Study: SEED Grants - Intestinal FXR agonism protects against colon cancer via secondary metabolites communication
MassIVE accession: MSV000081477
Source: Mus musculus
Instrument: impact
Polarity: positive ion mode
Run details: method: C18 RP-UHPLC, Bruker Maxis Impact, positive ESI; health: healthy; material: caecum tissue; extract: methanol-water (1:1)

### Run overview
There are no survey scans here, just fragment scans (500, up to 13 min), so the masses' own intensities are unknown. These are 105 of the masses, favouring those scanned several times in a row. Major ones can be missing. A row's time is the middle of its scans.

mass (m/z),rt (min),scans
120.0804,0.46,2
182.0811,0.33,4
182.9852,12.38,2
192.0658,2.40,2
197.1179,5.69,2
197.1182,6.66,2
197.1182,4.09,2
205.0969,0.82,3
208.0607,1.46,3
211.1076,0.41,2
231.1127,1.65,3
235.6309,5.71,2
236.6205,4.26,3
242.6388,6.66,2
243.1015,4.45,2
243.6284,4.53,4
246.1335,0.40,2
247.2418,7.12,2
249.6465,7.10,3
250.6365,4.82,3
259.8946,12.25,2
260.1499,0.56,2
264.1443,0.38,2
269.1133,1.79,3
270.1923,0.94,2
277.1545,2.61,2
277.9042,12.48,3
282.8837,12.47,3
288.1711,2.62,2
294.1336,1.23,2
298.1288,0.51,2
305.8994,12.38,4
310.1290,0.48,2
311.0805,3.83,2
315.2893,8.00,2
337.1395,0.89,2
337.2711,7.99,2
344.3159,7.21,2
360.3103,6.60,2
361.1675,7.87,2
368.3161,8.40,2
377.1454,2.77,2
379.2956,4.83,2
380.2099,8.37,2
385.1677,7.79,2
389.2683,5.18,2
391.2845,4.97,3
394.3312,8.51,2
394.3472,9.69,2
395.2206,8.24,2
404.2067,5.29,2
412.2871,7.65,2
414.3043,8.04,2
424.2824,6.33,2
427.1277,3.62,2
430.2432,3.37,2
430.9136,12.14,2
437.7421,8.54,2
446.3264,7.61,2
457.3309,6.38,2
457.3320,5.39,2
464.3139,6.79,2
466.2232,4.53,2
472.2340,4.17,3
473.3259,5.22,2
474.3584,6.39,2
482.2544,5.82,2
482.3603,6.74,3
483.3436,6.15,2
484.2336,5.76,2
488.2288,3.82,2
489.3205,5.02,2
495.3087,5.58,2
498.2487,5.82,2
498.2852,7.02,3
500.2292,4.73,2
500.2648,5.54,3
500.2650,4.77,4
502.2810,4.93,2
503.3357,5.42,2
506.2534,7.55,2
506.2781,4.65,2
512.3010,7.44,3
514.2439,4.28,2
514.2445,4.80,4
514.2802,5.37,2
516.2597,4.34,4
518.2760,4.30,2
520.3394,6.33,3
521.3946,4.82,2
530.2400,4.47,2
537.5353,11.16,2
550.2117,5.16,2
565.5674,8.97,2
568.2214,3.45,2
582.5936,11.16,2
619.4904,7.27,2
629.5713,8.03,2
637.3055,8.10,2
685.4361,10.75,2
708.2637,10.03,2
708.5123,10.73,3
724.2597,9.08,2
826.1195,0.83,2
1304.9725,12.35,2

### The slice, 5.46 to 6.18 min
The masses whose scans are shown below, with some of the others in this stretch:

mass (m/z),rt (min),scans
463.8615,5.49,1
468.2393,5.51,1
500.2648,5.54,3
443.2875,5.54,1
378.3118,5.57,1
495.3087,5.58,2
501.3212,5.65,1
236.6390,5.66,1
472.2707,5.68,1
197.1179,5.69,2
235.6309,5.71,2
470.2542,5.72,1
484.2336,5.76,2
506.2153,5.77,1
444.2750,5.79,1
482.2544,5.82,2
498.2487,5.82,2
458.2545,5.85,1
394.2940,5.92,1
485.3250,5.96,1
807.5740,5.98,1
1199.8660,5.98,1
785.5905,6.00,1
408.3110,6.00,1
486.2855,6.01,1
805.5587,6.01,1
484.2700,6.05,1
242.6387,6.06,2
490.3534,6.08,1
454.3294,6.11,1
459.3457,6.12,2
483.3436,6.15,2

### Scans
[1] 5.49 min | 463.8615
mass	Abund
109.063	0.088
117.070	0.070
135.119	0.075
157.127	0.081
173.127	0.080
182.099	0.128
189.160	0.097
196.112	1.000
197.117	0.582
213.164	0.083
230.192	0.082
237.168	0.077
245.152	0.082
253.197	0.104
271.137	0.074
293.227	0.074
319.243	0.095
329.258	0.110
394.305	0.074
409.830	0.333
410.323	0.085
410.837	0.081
Precursor loses 3 H2O to 409.830. Small ions: 117.070 C9H9+. No confident formula. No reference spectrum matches.

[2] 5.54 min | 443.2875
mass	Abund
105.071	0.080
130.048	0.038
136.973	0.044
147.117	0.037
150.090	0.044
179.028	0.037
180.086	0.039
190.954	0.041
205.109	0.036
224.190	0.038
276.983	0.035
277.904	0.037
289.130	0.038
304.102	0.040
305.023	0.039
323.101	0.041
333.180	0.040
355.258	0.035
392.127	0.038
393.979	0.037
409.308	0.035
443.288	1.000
Ion formula probably C24H40N2NaO4+. This ion alone may not settle the call.

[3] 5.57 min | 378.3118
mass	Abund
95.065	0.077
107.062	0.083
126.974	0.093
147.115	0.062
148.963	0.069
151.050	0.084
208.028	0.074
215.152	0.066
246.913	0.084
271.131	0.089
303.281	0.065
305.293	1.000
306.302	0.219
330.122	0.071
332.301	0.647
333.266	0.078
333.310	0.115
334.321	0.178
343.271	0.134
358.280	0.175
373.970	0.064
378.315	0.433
Ion formula probably C22H40N3O2+. Estimated probability 0.54.
Assigned peaks: 151.050 = C7H7N2O2+ | 305.293 = C20H37N2+ (C2H3NO2 lost) | 334.321 = C21H40N3+ (CO2 lost) | 378.315 = precursor

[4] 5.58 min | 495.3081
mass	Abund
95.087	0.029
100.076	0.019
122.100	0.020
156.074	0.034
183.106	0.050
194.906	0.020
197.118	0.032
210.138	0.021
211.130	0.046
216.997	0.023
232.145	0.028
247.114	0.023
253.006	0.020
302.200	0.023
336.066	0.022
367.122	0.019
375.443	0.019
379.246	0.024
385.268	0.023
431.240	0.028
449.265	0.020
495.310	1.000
Ion formula C29H44NaO5+; adduct and structure open. This ion alone may not settle the call.

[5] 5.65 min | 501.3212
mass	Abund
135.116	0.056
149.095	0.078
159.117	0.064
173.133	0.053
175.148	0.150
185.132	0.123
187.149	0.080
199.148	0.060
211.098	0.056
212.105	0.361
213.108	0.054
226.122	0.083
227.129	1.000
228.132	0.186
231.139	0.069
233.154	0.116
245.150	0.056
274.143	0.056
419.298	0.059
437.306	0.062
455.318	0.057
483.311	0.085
Ion formula C30H45O6+; adduct and structure open. This scan alone may not settle the call.

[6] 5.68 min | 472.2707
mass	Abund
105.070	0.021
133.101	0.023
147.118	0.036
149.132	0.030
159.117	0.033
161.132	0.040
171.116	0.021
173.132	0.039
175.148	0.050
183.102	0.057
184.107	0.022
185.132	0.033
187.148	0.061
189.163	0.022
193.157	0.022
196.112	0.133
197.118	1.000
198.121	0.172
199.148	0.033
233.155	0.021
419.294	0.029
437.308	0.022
Ion formula probably C27H38NO6+. This scan alone may not settle the call.

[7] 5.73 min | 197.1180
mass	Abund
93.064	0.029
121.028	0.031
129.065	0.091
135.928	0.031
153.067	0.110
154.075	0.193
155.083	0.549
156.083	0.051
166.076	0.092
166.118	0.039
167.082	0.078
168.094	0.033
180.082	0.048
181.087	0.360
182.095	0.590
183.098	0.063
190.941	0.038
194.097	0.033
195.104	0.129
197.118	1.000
Ion formula C11H17O3+; adduct and structure open. Possibly formed in the source.

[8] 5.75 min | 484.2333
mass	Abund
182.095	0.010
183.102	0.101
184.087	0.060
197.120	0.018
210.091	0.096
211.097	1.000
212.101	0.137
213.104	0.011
Tentatively CN(C(=O)Oc1cccc(-c2ccc(N3CCOCC3)cc2)c1)C1(c2ccnc(C#N)n2)CCCC1 or a related isomer (C28H29N5O3, [M+H]+). Estimated probability 0.51.
Assigned peaks: 183.102 = C10H15O3+ | 184.087 = C11H10N3+ | 210.091 = C14H12NO+ | 211.097 = C12H11N4+

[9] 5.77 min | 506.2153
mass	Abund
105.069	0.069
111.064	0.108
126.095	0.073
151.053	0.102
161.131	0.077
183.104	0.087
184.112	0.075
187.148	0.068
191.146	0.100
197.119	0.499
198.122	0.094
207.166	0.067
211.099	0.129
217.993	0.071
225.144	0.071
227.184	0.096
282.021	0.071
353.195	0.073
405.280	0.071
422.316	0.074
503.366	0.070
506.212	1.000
Appears at about the same time as scan 8, and the two masses fit one molecule, C28H29N5O3, as [M+H]+ there and [M+Na]+ here. The ion is then C28H29N5NaO3+.

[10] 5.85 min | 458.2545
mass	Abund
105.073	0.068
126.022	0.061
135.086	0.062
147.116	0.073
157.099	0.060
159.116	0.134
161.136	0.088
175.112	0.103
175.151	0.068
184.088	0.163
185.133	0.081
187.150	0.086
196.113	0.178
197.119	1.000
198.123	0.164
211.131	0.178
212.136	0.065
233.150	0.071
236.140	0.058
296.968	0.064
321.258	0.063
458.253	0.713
Ion formula probably C26H36NO6+. This scan alone may not settle the call. Estimated probability 0.75.
Assigned peaks: 147.116 = C11H15+ | 159.116 = C12H15+ | 175.112 = C12H15O+ | 184.088 = C13H12O+• | 185.133 = C14H17+ | 197.119 = C14H15N+• | 321.258 = C24H33+ | 458.253 = precursor

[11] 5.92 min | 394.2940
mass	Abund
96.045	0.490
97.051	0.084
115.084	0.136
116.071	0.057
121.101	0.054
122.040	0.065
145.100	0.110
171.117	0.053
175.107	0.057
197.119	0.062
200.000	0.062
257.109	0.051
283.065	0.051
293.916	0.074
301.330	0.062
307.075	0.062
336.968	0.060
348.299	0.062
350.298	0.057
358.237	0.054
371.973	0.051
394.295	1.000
Ion formula probably C23H40NO4+. This scan alone may not settle the call.

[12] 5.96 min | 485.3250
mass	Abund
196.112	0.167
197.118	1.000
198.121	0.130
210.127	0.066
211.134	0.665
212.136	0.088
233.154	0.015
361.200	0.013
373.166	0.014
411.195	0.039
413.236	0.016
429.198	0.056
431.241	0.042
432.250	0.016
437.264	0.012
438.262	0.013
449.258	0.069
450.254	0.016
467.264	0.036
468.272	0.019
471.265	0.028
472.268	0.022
Ion formula C30H45O5+; adduct and structure open. This scan alone may not settle the call.

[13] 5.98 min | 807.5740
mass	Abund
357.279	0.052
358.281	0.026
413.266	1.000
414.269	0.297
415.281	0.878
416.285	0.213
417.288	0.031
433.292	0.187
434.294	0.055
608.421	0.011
Ion formula C48H80NaO8+; adduct and structure open. Estimated probability 0.96. Likely class: Steroids and steroid derivatives.
Assigned peaks: 357.279 = C24H37O2+ | 415.281 = C24H40NaO4+

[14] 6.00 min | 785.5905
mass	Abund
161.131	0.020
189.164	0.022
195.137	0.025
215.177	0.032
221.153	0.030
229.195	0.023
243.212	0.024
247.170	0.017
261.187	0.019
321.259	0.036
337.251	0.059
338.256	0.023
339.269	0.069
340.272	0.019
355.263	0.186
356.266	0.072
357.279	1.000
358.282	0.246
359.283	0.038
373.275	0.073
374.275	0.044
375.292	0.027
Ion formula C48H81O8+; adduct and structure open. Estimated probability 1.00.
Assigned peaks: 337.251 = C24H33O+ | 339.269 = C24H35O+ | 355.263 = C24H35O2+ | 357.279 = C24H37O2+ | 373.275 = C24H37O3+

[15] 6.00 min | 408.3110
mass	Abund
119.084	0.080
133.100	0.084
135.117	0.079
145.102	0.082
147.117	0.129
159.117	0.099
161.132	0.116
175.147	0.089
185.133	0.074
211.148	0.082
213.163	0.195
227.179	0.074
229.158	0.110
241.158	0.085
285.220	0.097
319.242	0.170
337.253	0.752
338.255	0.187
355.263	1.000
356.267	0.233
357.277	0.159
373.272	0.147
Tentatively 7alpha-hydroxy-3-oxo-5beta-cholan-24-oate, CC(CCC(=O)O)C1CCC2C3C(O)CC4CC(=O)CCC4(C)C3CCC12C or a related isomer (C24H38O4, [M+NH4]+). Estimated probability 0.67. Likely class: Steroids and steroid derivatives.
Possible structures for C24H38O4 [M+NH4]+ (probability): 7alpha-hydroxy-3-oxo-5beta-cholan-24-oate, CC(CCC(=O)O)C1CCC2C3C(O)CC4CC(=O)CCC4(C)C3CCC12C: 0.41 | 12alpha-hydroxy-3-oxo-5beta-cholan-24-oate, CC(CCC(=O)O)C1CCC2C3CCC4CC(=O)CCC4(C)C3CC(O)C12C: 0.24 | 3beta-Hydroxy-11-oxo-5beta-cholan-24-oic Acid, CC(CCC(=O)O)C1CCC2C3CCC4CC(O)CCC4(C)C3C(=O)CC12C: 0.06 | CC(CCC(=O)O)C1CCC2C3CC(=O)C4CC(O)CCC4(C)C3CCC12C: 0.05 | something else: 0.24
Assigned peaks: 133.100 = C10H13+ | 135.117 = C10H15+ | 147.117 = C11H15+ | 159.117 = C12H15+ | 161.132 = C12H17+ | 211.148 = C16H19+ | 213.163 = C16H21+ | 319.242 = C24H31+ | 337.253 = C24H33O+ | 355.263 = C24H35O2+ (2 H2O + NH3 lost) | 373.272 = C24H37O3+ (H2O + NH3 lost)

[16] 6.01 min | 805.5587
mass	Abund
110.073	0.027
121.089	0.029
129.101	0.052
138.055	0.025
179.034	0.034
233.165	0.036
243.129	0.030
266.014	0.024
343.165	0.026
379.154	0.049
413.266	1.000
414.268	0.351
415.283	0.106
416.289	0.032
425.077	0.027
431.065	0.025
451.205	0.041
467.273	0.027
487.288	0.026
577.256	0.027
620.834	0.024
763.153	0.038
Ion formula probably C48H78NaO8+. This ion alone may not settle the call. Estimated probability 0.73.
Assigned peaks: 379.154 = C23H23O5+

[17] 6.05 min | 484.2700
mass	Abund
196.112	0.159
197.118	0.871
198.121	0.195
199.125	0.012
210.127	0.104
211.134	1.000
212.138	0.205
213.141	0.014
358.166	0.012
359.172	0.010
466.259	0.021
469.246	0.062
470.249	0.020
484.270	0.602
Ion formula probably C31H35N2O3+. The selected precursor is its M+1 isotope peak.

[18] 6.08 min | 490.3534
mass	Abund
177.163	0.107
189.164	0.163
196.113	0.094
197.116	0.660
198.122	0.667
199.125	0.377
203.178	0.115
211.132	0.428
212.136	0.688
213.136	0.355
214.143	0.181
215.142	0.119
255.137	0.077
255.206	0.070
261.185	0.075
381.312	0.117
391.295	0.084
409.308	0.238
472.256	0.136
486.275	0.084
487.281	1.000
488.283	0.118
Ion formula probably C29H48NO5+. This scan alone may not settle the call. Much of the strong signal is not assigned to this ion.

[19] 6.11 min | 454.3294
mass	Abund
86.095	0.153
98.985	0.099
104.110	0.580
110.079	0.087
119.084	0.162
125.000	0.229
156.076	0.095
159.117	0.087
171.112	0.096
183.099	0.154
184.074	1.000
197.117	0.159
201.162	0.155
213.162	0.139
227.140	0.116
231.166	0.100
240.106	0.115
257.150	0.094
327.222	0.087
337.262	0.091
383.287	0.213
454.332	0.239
A weak lead: LPC O-14:0, C22H48NO6P, [M+H]+. Estimated probability 0.59.
Assigned peaks: 98.985 = H4O4P+ | 119.084 = C9H11+ | 125.000 = C2H6O4P+ | 159.117 = C12H15+ | 184.074 = C5H15NO4P+ | 197.117 = C11H17O3+ | 213.162 = C16H21+ | 227.140 = C9H24O4P+ | 257.150 = C10H26O5P+ | 454.332 = precursor

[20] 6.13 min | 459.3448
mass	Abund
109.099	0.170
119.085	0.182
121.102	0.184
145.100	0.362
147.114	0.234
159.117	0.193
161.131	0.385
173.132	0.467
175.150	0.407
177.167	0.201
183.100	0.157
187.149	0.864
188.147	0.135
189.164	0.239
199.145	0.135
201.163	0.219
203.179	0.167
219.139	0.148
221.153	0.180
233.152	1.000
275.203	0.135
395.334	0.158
C29H47O4+; most likely C29H46O4 as [M+H]+. No structure assigned. Estimated probability 0.95. Likely class: Prenol lipids.
Assigned peaks: 119.085 = C9H11+ | 121.102 = C9H13+ | 145.100 = C11H13+ | 159.117 = C12H15+ | 161.131 = C12H17+ | 173.132 = C13H17+ | 189.164 = C14H21+ | 201.163 = C15H21+ | 203.179 = C15H23+ | 219.139 = C14H19O2+ | 221.153 = C14H21O2+ | 233.152 = C15H21O2+

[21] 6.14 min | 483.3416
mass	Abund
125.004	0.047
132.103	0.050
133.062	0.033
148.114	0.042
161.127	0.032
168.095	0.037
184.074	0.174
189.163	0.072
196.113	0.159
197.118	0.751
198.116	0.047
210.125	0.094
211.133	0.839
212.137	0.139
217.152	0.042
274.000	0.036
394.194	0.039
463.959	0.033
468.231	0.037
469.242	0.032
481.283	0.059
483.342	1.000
Ion formula probably C29H48NaO4+. This scan alone may not settle the call. Estimated probability 0.71.
Assigned peaks: 189.163 = C14H21+ | 210.125 = C12H18O3+• | 211.133 = C12H19O3+ | 483.342 = precursor

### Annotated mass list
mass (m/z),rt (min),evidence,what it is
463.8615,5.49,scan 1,unlabelled
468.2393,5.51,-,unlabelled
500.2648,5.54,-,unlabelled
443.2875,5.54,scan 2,tentatively C24H40N2NaO4+
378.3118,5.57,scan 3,tentatively C22H40N3O2+
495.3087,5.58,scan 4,probably C29H44NaO5+
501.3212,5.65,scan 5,probably C30H45O6+
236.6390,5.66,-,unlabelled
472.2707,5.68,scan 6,tentatively C27H38NO6+
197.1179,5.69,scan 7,probably C11H17O3+
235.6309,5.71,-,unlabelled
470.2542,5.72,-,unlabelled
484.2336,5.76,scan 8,"tentatively CN(C(=O)Oc1cccc(-c2ccc(N3CCOCC3)cc2)c1)C1(c2ccnc(C#N)n2)CCCC1 or an isomer, C28H29N5O3 [M+H]+"
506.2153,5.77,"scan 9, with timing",probably [M+Na]+ of the molecule that gives 484.2336 (C28H29N5O3)
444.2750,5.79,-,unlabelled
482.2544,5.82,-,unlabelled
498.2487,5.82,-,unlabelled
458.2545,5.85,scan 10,tentatively C26H36NO6+
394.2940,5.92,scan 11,tentatively C23H40NO4+
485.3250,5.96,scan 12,probably C30H45O5+
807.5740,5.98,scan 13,C48H80NaO8+
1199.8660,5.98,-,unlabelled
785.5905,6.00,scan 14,C48H81O8+
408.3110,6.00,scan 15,"tentatively 7alpha-hydroxy-3-oxo-5beta-cholan-24-oate or an isomer, C24H38O4 [M+NH4]+"
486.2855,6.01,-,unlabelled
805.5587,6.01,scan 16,tentatively C48H78NaO8+
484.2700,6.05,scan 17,perhaps an isotope peak of C31H35N2O3+
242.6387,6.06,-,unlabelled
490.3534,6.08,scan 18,tentatively C29H48NO5+ (the spectrum may be mixed)
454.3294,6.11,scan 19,"tentatively LPC O-14:0, C22H48NO6P [M+H]+"
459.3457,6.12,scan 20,probably C29H46O4 [M+H]+
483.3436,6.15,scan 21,tentatively C29H48NaO4+

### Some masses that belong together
- At 5.76 min, 2 masses probably come from one molecule, tentatively CN(C(=O)Oc1cccc(-c2ccc(N3CCOCC3)cc2)c1)C1(c2ccnc(C#N)n2)CCCC1 or an isomer (C28H29N5O3): 484.2336 [M+H]+ and 506.2153 [M+Na]+.